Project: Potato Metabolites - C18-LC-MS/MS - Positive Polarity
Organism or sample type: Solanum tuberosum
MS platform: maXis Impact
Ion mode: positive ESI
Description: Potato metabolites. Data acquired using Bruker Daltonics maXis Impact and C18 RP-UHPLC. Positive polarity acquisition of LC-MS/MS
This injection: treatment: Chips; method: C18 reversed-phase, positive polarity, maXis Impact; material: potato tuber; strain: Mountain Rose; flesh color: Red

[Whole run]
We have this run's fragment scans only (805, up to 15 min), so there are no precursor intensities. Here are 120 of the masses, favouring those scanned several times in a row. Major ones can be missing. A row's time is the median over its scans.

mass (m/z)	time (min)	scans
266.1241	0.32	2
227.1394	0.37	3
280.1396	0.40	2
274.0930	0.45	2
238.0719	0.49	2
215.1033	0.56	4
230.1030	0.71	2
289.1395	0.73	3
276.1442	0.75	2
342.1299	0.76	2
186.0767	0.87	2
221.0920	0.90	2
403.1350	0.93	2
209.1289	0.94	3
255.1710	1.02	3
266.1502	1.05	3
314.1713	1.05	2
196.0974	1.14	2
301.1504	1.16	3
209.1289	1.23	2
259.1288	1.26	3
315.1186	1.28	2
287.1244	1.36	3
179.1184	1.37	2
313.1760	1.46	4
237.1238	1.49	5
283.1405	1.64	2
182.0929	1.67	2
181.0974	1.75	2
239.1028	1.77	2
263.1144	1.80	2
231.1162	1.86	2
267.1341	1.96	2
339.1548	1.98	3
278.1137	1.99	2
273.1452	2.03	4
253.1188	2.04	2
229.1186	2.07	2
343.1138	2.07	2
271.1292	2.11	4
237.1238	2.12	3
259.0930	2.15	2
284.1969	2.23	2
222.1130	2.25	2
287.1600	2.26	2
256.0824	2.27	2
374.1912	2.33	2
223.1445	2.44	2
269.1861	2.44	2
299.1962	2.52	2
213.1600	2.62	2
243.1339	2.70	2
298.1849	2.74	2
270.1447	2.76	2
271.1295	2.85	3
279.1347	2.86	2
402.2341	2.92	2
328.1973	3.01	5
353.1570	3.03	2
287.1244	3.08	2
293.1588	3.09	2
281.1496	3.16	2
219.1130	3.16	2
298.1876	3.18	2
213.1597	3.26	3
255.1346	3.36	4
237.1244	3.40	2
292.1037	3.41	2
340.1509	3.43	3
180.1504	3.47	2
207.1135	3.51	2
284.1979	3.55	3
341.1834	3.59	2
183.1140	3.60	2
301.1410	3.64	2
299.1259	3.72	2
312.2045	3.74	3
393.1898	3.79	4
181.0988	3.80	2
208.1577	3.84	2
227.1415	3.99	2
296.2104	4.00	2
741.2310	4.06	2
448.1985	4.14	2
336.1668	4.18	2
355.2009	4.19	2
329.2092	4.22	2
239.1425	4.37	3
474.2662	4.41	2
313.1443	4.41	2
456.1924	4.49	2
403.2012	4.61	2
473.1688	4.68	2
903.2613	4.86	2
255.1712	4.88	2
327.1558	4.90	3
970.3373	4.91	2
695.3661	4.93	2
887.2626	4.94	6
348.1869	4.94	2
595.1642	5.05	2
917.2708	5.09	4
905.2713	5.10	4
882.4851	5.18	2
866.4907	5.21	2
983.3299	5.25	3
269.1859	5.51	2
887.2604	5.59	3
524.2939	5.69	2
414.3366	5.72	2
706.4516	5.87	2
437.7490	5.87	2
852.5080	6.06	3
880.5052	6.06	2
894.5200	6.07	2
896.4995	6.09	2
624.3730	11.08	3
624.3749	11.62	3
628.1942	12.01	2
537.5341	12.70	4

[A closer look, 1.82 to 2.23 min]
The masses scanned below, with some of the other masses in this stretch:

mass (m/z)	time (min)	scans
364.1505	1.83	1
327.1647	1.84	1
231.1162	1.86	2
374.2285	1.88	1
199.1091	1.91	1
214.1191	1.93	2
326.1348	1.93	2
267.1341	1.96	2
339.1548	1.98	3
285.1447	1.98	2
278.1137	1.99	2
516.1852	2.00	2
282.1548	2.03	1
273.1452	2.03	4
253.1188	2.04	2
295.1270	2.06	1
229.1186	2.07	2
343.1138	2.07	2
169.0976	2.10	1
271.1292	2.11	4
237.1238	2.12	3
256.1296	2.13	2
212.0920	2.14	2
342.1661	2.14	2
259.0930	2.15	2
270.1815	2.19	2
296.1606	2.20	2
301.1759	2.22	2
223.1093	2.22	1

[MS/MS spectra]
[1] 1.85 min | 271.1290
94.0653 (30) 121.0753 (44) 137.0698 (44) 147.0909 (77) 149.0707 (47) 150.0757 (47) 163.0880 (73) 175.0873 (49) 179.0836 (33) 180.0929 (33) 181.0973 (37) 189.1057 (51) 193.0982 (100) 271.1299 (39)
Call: Likely formula C12H18N2O5 ([M+H]+, ion C12H19N2O5+).
Chance of each structure for C12H18N2O5 [M+H]+:
7% 6-(phenylhydrazinylidene)hexane-1,2,3,4,5-pentol, OCC(O)C(O)C(O)C(O)C=NNc1ccccc1
5% O=C(CNCc1ccccn1)C(O)C(O)C(O)CO (in silico)
5% CCCc1c[nH]c(=O)c(C2CC(O)C(CO)O2)[n+]1[O-]
83% other
Peaks:
94.0653 C6H8N+
121.0753 C7H9N2+
137.0698 C7H9N2O+
149.0707 C8H9N2O+
150.0757 C5H12NO4+
175.0873 C10H11N2O+
181.0973 C9H13N2O2+ (loss of C3H6O3)
193.0982 C10H13N2O2+ (loss of C2H6O3)
271.1299 precursor

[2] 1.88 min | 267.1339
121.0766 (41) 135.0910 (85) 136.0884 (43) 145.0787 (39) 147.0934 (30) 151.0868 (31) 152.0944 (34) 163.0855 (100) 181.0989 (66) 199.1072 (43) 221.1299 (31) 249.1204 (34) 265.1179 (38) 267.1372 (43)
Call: Likely formula C13H18N2O4 ([M+H]+, ion C13H19N2O4+).
Peaks:
121.0766 C7H9N2+
136.0884 C9H12O+•
151.0868 C8H11N2O+
152.0944 C8H12N2O+•
163.0855 C9H11N2O+
199.1072 C9H15N2O3+ (loss of C4H4O)
221.1299 C12H17N2O2+ (loss of CH2O2)

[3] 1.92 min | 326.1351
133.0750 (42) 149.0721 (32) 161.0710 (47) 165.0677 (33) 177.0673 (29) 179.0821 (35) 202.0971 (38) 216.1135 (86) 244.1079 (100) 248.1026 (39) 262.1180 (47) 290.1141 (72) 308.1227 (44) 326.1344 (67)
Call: Likely formula C14H19N3O6 ([M+H]+, ion C14H20N3O6+).
Peaks:
133.0750 C8H9N2+
161.0710 C9H9N2O+
179.0821 C9H11N2O2+
202.0971 C11H12N3O+
216.1135 C12H14N3O+
244.1079 C13H14N3O2+
248.1026 C12H14N3O3+ (loss of C2H6O3)
262.1180 C13H16N3O3+ (loss of CH2O2 + H2O)
290.1141 C14H16N3O4+ (loss of 2 H2O)
308.1227 C14H18N3O5+ (loss of H2O)
326.1344 precursor

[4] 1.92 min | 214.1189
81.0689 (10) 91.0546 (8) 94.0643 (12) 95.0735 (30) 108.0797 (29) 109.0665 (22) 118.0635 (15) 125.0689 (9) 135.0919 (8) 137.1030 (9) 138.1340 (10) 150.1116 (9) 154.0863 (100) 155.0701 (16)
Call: Ion formula probably C9H16N3O3+.
Peaks:
81.0689 C6H9+
91.0546 C7H7+
94.0643 C6H8N+
108.0797 C7H10N+
154.0863 C8H12NO2+ (loss of CH4N2O)
155.0701 C8H11O3+ (loss of CH5N3)

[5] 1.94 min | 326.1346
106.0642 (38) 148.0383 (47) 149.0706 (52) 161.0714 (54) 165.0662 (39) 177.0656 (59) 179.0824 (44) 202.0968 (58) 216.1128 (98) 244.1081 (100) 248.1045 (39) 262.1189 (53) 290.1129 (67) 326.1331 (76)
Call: Likely formula C14H19N3O6 ([M+H]+, ion C14H20N3O6+).
Peaks:
106.0642 C7H8N+
148.0383 C8H6NO2+
149.0706 C8H9N2O+
161.0714 C9H9N2O+
165.0662 C8H9N2O2+
177.0656 C9H9N2O2+
179.0824 C9H11N2O2+
202.0968 C11H12N3O+
216.1128 C12H14N3O+
244.1081 C13H14N3O2+
262.1189 C13H16N3O3+ (loss of CH2O2 + H2O)
290.1129 C14H16N3O4+ (loss of 2 H2O)
326.1331 precursor

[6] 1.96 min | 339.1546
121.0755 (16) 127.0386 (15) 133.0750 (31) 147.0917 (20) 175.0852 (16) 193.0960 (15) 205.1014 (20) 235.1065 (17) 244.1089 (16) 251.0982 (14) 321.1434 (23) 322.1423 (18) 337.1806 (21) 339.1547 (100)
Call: Ion formula probably C16H23N2O6+. This scan alone may not settle the call.
Peaks:
121.0755 C7H9N2+
127.0386 C6H7O3+
133.0750 C8H9N2+
175.0852 C10H11N2O+
193.0960 C10H13N2O2+
235.1065 C12H15N2O3+
244.1089 C15H16O3+•
321.1434 C16H21N2O5+ (loss of H2O)
339.1547 precursor

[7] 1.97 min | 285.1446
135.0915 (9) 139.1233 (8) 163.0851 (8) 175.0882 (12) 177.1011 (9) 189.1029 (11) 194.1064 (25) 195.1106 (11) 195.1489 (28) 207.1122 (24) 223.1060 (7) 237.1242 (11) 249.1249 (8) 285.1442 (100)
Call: Likely formula C13H20N2O5 ([M+H]+, ion C13H21N2O5+).
Peaks:
139.1233 C8H15N2+
177.1011 C10H13N2O+
189.1029 C11H13N2O+
195.1489 C11H19N2O+ (loss of C2H2O4)
207.1122 C11H15N2O2+ (loss of C2H6O3)
223.1060 C11H15N2O3+ (loss of C2H6O2)
237.1242 C12H17N2O3+ (loss of CH4O2)
249.1249 C13H17N2O3+ (loss of 2 H2O)
285.1442 precursor

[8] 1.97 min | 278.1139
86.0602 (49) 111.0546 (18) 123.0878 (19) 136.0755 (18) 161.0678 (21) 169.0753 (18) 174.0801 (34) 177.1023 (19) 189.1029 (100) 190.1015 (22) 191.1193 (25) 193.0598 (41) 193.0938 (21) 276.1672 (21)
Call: Tentative formulas, best first: C13H16N3O4+, score 0.51. Top candidate: [M+H]+ of C13H15N3O4. Under C13H16N3O4+: assigned ions: 193.0598 C9H9N2O3+, 189.1029 C11H13N2O+, 177.1023 C10H13N2O+, 169.0753 C11H9N2+, 136.0755 C8H10NO+, 111.0546 C5H7N2O+, 86.0602 C4H8NO+. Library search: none.

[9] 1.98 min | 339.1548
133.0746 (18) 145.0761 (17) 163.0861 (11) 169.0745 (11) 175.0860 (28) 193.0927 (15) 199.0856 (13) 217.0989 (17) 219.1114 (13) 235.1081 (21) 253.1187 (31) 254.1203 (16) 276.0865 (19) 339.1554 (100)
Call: Ion formula probably C16H23N2O6+. This scan alone may not settle the call.
Peaks:
145.0761 C9H9N2+
163.0861 C9H11N2O+
169.0745 C8H11NO3+•
175.0860 C10H11N2O+
219.1114 C12H15N2O2+
235.1081 C12H15N2O3+
253.1187 C12H17N2O4+ (loss of C4H6O2)
276.0865 C14H14NO5+
339.1554 precursor

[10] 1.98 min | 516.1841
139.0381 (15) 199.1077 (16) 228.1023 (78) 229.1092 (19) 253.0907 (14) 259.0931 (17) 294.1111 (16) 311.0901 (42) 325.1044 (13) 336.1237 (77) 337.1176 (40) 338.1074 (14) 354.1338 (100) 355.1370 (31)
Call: Losses from the precursor: C6H10O5 to 354.1338. No confident formula. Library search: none.

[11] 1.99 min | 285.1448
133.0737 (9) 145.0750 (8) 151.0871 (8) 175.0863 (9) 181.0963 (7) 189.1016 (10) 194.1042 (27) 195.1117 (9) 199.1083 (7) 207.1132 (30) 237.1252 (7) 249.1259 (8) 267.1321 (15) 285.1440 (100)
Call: Likely formula C13H20N2O5 ([M+H]+, ion C13H21N2O5+).
Peaks:
145.0750 C9H9N2+
151.0871 C8H11N2O+
175.0863 C10H11N2O+
181.0963 C9H13N2O2+
189.1016 C11H13N2O+
194.1042 C10H14N2O2+•
195.1117 C10H15N2O2+ (loss of C3H6O3)
199.1083 C9H15N2O3+ (loss of C4H6O2)
207.1132 C11H15N2O2+ (loss of C2H6O3)
267.1321 C13H19N2O4+ (loss of H2O)
285.1440 precursor

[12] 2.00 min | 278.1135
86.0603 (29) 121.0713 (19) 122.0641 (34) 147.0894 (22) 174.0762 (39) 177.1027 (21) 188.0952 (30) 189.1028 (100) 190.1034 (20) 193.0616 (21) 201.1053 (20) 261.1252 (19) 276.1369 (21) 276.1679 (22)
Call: Ion formula probably C13H16N3O4+.

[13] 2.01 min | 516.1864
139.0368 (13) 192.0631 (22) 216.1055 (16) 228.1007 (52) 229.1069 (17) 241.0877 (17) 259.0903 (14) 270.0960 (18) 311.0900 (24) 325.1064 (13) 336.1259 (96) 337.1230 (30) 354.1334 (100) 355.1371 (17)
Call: Ion formula probably C26H30NO10+.
Peaks:
228.1007 C14H14NO2+
241.0877 C18H11N+•
270.0960 C12H16NO6+
311.0900 C18H15O5+
325.1064 C19H17O5+
337.1230 C24H17O2+
354.1334 C20H20NO5+

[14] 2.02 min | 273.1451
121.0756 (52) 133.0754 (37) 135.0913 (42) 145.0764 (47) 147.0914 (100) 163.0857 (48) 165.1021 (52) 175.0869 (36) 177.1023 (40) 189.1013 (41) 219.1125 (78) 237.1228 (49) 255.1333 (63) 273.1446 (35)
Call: Likely formula C12H20N2O5 ([M+H]+, ion C12H21N2O5+).
Chance of each structure for C12H20N2O5 [M+H]+:
18% 4-[5-(3,4-dihydroxybutyl)pyrazin-2-yl]butane-1,2,3-triol, OCC(O)CCc1cnc(CC(O)C(O)CO)cn1
82% other
Peaks:
121.0756 C7H9N2+
133.0754 C8H9N2+
145.0764 C9H9N2+
163.0857 C9H11N2O+
165.1021 C9H13N2O+
175.0869 C10H11N2O+
177.1023 C10H13N2O+
189.1013 C11H13N2O+
219.1125 C12H15N2O2+ (loss of 3 H2O)
237.1228 C12H17N2O3+ (loss of 2 H2O)
255.1333 C12H19N2O4+ (loss of H2O)
273.1446 precursor

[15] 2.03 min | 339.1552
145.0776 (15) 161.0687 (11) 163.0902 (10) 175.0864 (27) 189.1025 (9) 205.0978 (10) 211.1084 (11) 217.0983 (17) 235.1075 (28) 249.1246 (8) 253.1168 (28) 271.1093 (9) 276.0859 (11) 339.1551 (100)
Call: Tentative formulas, best first: C16H23N2O6+, score 0.21. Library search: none.

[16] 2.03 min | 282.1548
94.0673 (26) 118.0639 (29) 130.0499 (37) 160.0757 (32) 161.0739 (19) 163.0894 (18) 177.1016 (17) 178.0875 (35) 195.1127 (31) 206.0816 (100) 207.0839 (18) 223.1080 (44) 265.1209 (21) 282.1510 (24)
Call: No confident formula. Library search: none.

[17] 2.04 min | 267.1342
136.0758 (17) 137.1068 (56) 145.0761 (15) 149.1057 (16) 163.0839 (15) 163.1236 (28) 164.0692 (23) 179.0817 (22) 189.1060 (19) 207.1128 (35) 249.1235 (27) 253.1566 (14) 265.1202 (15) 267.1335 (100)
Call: Composition C13H19N2O4+; not identified further. This ion alone may not settle the call.
Peaks:
136.0758 C8H10NO+
137.1068 C8H13N2+
145.0761 C9H9N2+
163.1236 C10H15N2+
179.0817 C9H11N2O2+ (loss of C4H8O2)
207.1128 C11H15N2O2+ (loss of C2H4O2)
249.1235 C13H17N2O3+ (loss of H2O)
267.1335 precursor

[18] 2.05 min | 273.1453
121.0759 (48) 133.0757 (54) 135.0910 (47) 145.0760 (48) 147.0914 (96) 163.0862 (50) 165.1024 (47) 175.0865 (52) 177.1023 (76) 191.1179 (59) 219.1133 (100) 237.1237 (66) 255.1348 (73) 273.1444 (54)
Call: Likely formula C12H20N2O5 ([M+H]+, ion C12H21N2O5+). Likely class: Diazines.
Chance of each structure for C12H20N2O5 [M+H]+:
18% 4-[5-(3,4-dihydroxybutyl)pyrazin-2-yl]butane-1,2,3-triol, OCC(O)CCc1cnc(CC(O)C(O)CO)cn1
82% other
Peaks:
121.0759 C7H9N2+
133.0757 C8H9N2+
145.0760 C9H9N2+
163.0862 C9H11N2O+
165.1024 C9H13N2O+
175.0865 C10H11N2O+
177.1023 C10H13N2O+
191.1179 C11H15N2O+
219.1133 C12H15N2O2+ (loss of 3 H2O)
237.1237 C12H17N2O3+ (loss of 2 H2O)
255.1348 C12H19N2O4+ (loss of H2O)
273.1444 precursor

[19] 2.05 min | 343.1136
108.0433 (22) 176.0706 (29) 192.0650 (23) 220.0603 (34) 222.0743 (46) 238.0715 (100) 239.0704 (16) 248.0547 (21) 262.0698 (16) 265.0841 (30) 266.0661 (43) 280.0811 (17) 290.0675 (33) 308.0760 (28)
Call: Composition C14H19N2O8+; not identified further.
Peaks:
108.0433 C6H6NO+
176.0706 C10H10NO2+
192.0650 C10H10NO3+
220.0603 C11H10NO4+
222.0743 C11H12NO4+
238.0715 C11H12NO5+
248.0547 C12H10NO5+
262.0698 C13H12NO5+
266.0661 C12H12NO6+ (loss of C2H7NO2)
280.0811 C13H14NO6+ (loss of CH5NO2)
290.0675 C14H12NO6+ (loss of 2 H2O + NH3)
308.0760 C14H14NO7+ (loss of H2O + NH3)

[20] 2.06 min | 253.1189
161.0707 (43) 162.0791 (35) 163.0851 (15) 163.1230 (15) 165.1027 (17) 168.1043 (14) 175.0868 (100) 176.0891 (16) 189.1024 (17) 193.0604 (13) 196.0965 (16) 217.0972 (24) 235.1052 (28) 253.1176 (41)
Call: This mass peaks at the same time as that of scan 1, and together they fit one molecule, C12H18N2O5, as [M+H]+ there and [M+H-H2O]+ here. The ion is then C12H17N2O4+.
Peaks:
161.0707 C9H9N2O+ (loss of C3H8O3)
162.0791 C9H10N2O+•
163.1230 C10H15N2+ (loss of C2H2O4)
165.1027 C9H13N2O+ (loss of C3H4O3)
175.0868 C10H11N2O+ (loss of C2H6O3)
189.1024 C11H13N2O+ (loss of CH2O2 + H2O)
193.0604 C9H9N2O3+ (loss of C3H8O)
196.0965 C10H14NO3+ (loss of C2H3NO)
217.0972 C12H13N2O2+ (loss of 2 H2O)
253.1176 precursor

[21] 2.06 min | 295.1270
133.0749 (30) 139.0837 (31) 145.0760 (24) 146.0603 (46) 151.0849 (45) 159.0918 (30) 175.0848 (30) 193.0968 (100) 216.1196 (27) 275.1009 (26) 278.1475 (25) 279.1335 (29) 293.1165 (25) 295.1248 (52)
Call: Elutes with scan 14, and together they fit one molecule, C12H20N2O5, as [M+H]+ there and [M+Na]+ here. Without that clue: Losses from the precursor: C6H10O5 to 133.0749. No confident formula. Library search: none.

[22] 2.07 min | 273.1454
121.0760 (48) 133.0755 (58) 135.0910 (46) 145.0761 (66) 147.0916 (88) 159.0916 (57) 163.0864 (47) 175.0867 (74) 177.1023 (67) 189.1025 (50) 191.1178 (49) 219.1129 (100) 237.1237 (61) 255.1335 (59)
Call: Likely formula C12H20N2O5 ([M+H]+, ion C12H21N2O5+).
Chance of each structure for C12H20N2O5 [M+H]+:
18% 4-[5-(3,4-dihydroxybutyl)pyrazin-2-yl]butane-1,2,3-triol, OCC(O)CCc1cnc(CC(O)C(O)CO)cn1
82% other
Peaks:
121.0760 C7H9N2+
133.0755 C8H9N2+
145.0761 C9H9N2+
159.0916 C10H11N2+
163.0864 C9H11N2O+
175.0867 C10H11N2O+
177.1023 C10H13N2O+
189.1025 C11H13N2O+
191.1178 C11H15N2O+
219.1129 C12H15N2O2+ (loss of 3 H2O)
237.1237 C12H17N2O3+ (loss of 2 H2O)
255.1335 C12H19N2O4+ (loss of H2O)

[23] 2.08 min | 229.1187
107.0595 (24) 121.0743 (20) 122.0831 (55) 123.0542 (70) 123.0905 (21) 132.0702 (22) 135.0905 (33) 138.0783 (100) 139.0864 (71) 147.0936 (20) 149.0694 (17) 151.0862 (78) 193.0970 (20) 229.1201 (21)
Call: Likely formula C10H16N2O4 ([M+H]+, ion C10H17N2O4+). Likely class: Diazines.
Chance of each structure for C10H16N2O4 [M+H]+:
18% 1-(5-ethylpyrazin-2-yl)butane-1,2,3,4-tetrol, CCc1cnc(C(O)C(O)C(O)CO)cn1
14% 1-(6-ethylpyrazin-2-yl)butane-1,2,3,4-tetrol, CCc1cncc(C(O)C(O)C(O)CO)n1
4% 1-(5,6-dimethylpyrazin-2-yl)butane-1,2,3,4-tetrol, Cc1ncc(C(O)C(O)C(O)CO)nc1C
64% other
Peaks:
107.0595 C6H7N2+
122.0831 C7H10N2+•
123.0542 C6H7N2O+
123.0905 C7H11N2+
138.0783 C7H10N2O+•
139.0864 C7H11N2O+ (loss of C3H6O3)
151.0862 C8H11N2O+ (loss of C2H6O3)
193.0970 C10H13N2O2+ (loss of 2 H2O)
229.1201 precursor

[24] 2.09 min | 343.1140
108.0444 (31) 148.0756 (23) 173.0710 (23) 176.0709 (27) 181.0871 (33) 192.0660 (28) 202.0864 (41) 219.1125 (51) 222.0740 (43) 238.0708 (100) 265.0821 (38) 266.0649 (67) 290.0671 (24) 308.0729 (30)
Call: Ion formula probably C14H19N2O8+.
Peaks:
108.0444 C6H6NO+
148.0756 C9H10NO+
173.0710 C10H9N2O+
176.0709 C10H10NO2+
181.0871 C10H13O3+
192.0660 C10H10NO3+
202.0864 C12H12NO2+
219.1125 C12H15N2O2+
238.0708 C11H12NO5+
265.0821 C12H13N2O5+ (loss of C2H6O3)
266.0649 C12H12NO6+ (loss of C2H7NO2)
290.0671 C14H12NO6+ (loss of 2 H2O + NH3)

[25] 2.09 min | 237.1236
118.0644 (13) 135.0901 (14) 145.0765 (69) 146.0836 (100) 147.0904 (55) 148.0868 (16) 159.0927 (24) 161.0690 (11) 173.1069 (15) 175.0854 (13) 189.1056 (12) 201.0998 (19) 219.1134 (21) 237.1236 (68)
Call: Comes out with scan 14, and together they fit one molecule, C12H20N2O5, as [M+H]+ there and [M+H-2H2O]+ here. That would make the ion C12H17N2O3+.
Peaks:
118.0644 C8H8N+
145.0765 C9H9N2+ (loss of C3H8O3)
146.0836 C9H10N2+•
159.0927 C10H11N2+ (loss of C2H6O3)
173.1069 C11H13N2+ (loss of CH2O2 + H2O)
175.0854 C10H11N2O+ (loss of C2H6O2)
219.1134 C12H15N2O2+ (loss of H2O)
237.1236 precursor

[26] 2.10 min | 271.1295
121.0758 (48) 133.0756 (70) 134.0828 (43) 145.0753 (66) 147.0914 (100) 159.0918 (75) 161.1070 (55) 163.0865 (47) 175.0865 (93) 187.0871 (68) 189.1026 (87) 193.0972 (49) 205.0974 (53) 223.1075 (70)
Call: Likely formula C12H18N2O5 ([M+H]+, ion C12H19N2O5+).
Chance of each structure:
43% OCC(O)C=Cc1cnc(CC(O)C(O)CO)cn1 as [M+H]+
6% 4-[6-(2,3,4-trihydroxybutyl)pyrazin-2-yl]butane-1,2,3-triol, OCC(O)C(O)Cc1cncc(CC(O)C(O)CO)n1 as [M+H-H2O]+
51% other
Peaks:
121.0758 C7H9N2+
133.0756 C8H9N2+
134.0828 C8H10N2+•
145.0753 C9H9N2+
159.0918 C10H11N2+
161.1070 C10H13N2+
163.0865 C9H11N2O+
175.0865 C10H11N2O+
187.0871 C11H11N2O+
189.1026 C11H13N2O+
193.0972 C10H13N2O2+ (loss of C2H6O3)
205.0974 C11H13N2O2+
223.1075 C11H15N2O3+ (loss of CH4O2)

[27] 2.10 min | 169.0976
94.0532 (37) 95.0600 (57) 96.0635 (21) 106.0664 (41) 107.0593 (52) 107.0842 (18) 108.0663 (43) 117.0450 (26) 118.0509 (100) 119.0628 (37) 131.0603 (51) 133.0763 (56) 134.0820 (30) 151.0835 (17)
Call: Losses from the precursor: 2 H2O to 133.0763. Small ions: 95.0600 C5H7N2+. No confident formula. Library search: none.

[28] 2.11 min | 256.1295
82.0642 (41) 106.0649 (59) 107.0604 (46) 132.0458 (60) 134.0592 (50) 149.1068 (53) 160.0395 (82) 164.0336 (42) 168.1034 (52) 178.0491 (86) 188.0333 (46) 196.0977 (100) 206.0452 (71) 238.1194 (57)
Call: Losses from the precursor: H2O to 238.1194. Tentative formulas, best first: C11H18N3O4+, score 0.75. Top candidate: [M+H]+ of C11H17N3O4. Under C11H18N3O4+: assigned ions: 238.1194 C11H16N3O3+, 196.0977 C10H14NO3+, 178.0491 C9H8NO3+, 164.0336 C8H6NO3+, 160.0395 C9H6NO2+, 149.1068 C9H13N2+, 134.0592 C8H8NO+, 107.0604 C6H7N2+, 106.0649 C7H8N+, 82.0642 C5H8N+. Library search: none.

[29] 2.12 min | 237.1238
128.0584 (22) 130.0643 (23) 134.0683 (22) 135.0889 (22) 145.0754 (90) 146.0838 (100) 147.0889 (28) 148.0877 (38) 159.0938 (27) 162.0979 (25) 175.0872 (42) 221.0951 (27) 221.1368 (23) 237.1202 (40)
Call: Elutes with scan 14, and the two masses fit one molecule, C12H20N2O5, as [M+H]+ there and [M+H-2H2O]+ here. The ion is then C12H17N2O3+.
Peaks:
130.0643 C9H8N+
145.0754 C9H9N2+ (loss of C3H8O3)
146.0838 C9H10N2+•
148.0877 C10H12O+•
175.0872 C10H11N2O+ (loss of C2H6O2)

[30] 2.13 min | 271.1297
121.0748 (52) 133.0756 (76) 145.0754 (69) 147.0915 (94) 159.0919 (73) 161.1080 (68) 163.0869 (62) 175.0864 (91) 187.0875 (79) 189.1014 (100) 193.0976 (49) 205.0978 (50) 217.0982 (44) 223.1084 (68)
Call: Likely formula C12H18N2O5 ([M+H]+, ion C12H19N2O5+).
Chance of each structure:
43% OCC(O)C=Cc1cnc(CC(O)C(O)CO)cn1 as [M+H]+
6% 4-[6-(2,3,4-trihydroxybutyl)pyrazin-2-yl]butane-1,2,3-triol, OCC(O)C(O)Cc1cncc(CC(O)C(O)CO)n1 as [M+H-H2O]+
51% other
Peaks:
121.0748 C7H9N2+
133.0756 C8H9N2+
145.0754 C9H9N2+
159.0919 C10H11N2+
161.1080 C10H13N2+
163.0869 C9H11N2O+
175.0864 C10H11N2O+
187.0875 C11H11N2O+
189.1014 C11H13N2O+
193.0976 C10H13N2O2+ (loss of C2H6O3)
205.0978 C11H13N2O2+
217.0982 C12H13N2O2+ (loss of 3 H2O)
223.1084 C11H15N2O3+ (loss of CH4O2)

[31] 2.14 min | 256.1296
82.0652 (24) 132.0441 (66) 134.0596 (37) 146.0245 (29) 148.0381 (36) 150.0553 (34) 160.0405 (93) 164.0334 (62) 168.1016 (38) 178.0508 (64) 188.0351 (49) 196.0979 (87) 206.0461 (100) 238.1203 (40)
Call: Losses from the precursor: H2O to 238.1203. Small ions: 82.0652 C5H8N+. No confident formula. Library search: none.

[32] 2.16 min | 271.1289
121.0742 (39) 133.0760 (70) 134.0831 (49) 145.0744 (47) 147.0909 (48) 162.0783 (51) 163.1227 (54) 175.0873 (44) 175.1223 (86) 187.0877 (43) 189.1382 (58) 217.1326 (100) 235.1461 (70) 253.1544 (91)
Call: Likely formula C12H18N2O5 ([M+H]+, ion C12H19N2O5+).
Chance of each structure for C12H18N2O5 [M+H]+:
12% OCC(O)C=Cc1cnc(CC(O)C(O)CO)cn1
88% other
Peaks:
133.0760 C8H9N2+
134.0831 C8H10N2+•
162.0783 C9H10N2O+•
163.1227 C10H15N2+
175.0873 C10H11N2O+
175.1223 C11H15N2+ (loss of CH4O5)
187.0877 C11H11N2O+

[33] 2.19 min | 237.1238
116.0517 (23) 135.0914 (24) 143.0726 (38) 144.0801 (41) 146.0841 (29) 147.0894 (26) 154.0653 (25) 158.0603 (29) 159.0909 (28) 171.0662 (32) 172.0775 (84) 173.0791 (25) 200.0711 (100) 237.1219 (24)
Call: Elutes with scan 14, and the two masses fit one molecule, C12H20N2O5, as [M+H]+ there and [M+H-2H2O]+ here. So this ion is probably C12H17N2O3+.

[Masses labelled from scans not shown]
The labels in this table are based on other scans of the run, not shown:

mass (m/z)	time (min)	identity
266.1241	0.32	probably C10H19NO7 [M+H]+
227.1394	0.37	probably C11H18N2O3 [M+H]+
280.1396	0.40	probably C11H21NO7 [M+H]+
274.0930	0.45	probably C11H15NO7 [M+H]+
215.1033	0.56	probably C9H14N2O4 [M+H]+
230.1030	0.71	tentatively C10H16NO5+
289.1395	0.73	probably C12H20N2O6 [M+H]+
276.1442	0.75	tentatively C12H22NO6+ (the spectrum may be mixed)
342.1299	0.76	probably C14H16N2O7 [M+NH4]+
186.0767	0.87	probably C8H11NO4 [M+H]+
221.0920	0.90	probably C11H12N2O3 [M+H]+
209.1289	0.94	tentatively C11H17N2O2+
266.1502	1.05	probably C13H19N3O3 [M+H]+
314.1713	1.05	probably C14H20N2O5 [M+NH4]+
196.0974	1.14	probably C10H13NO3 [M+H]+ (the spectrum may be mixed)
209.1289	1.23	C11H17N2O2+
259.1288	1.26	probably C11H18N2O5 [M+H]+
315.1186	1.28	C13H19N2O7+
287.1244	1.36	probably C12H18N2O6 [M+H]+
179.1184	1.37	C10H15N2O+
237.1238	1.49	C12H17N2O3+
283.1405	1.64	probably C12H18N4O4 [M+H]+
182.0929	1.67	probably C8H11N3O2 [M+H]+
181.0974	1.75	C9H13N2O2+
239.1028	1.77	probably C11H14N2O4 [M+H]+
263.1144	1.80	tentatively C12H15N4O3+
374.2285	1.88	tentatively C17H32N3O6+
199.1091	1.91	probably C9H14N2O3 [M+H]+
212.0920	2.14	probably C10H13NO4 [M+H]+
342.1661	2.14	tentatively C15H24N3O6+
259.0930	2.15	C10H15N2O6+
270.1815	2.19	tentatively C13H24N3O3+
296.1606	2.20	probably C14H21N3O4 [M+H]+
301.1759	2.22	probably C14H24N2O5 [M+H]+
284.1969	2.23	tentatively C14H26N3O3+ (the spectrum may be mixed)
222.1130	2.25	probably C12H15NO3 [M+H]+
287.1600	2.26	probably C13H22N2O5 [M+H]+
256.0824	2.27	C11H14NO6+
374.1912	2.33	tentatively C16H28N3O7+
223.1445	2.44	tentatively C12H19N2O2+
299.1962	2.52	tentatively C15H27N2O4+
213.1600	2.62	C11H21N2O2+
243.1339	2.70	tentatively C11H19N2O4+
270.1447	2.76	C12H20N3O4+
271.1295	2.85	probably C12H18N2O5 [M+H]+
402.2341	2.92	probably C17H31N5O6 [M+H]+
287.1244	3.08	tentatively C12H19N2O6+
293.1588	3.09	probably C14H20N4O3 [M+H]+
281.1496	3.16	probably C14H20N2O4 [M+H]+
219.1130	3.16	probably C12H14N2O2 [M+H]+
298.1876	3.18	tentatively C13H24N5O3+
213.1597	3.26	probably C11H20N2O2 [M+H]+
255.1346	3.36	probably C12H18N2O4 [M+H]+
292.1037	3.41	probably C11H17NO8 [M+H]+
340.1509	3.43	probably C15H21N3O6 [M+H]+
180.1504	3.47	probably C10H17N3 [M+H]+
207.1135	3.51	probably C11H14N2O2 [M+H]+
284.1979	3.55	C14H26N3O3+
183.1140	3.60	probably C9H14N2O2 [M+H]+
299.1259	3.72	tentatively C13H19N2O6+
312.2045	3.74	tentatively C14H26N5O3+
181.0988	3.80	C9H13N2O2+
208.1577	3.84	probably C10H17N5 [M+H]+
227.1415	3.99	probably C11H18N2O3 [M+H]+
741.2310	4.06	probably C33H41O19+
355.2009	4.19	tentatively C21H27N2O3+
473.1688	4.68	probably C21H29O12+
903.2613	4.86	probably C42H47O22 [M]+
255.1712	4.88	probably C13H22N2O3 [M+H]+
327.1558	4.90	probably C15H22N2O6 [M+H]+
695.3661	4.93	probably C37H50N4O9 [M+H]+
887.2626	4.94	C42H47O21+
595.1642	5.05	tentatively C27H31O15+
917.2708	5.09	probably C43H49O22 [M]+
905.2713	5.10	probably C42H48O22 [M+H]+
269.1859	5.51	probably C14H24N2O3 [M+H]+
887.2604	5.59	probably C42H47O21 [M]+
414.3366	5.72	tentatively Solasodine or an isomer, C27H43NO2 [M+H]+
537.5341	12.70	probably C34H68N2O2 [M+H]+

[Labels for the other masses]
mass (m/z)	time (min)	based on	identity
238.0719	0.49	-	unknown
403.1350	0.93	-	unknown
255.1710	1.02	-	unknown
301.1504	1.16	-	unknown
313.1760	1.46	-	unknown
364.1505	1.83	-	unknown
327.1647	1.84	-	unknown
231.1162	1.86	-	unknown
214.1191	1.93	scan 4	tentatively C9H16N3O3+
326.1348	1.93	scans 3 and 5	probably C14H19N3O6 [M+H]+
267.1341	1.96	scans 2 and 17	probably C13H18N2O4 [M+H]+
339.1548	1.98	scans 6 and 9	tentatively C16H23N2O6+
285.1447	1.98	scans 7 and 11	probably C13H20N2O5 [M+H]+
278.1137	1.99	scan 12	tentatively C13H16N3O4+
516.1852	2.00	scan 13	tentatively C26H30NO10+
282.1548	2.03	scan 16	unknown
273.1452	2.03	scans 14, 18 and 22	probably C12H20N2O5 [M+H]+
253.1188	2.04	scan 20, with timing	probably [M+H-H2O]+ of the molecule that gives 271.1292 (C12H18N2O5)
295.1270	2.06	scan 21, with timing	probably [M+Na]+ of the molecule that gives 273.1452 (C12H20N2O5)
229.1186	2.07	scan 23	probably C10H16N2O4 [M+H]+
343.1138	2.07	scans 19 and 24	C14H19N2O8+
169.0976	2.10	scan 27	unknown
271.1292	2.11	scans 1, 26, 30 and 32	probably C12H18N2O5 [M+H]+
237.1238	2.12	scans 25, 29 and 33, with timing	probably [M+H-2H2O]+ of the molecule that gives 273.1452 (C12H20N2O5)
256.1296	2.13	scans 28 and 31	unknown
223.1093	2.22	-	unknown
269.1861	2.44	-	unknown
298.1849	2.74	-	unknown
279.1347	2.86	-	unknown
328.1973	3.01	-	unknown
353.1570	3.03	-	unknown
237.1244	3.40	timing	probably [M+H-H2O]+ of the molecule that gives 255.1346 (C12H18N2O4)
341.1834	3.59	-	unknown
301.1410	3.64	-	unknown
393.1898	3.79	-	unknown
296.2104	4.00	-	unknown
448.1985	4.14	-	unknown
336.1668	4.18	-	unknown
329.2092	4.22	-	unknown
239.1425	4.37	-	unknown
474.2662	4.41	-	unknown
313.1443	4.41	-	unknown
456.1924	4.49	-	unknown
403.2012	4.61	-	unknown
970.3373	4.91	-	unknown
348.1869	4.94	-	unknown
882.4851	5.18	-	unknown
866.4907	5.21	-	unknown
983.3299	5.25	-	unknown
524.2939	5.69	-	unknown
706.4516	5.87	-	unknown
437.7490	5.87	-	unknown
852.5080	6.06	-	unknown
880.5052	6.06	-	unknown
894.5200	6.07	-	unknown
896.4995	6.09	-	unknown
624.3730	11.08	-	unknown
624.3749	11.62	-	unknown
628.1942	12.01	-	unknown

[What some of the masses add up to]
- At 2.03 min, 3 masses probably come from one molecule, C12H20N2O5: 273.1452 [M+H]+, 295.1270 [M+Na]+ and 237.1238 [M+H-2H2O]+.
- At 2.11 min, 2 masses probably come from one molecule, C12H18N2O5: 271.1292 [M+H]+ and 253.1188 [M+H-H2O]+.
- At 3.36 min, 2 masses probably come from one molecule, C12H18N2O4: 255.1346 [M+H]+ and 237.1244 [M+H-H2O]+.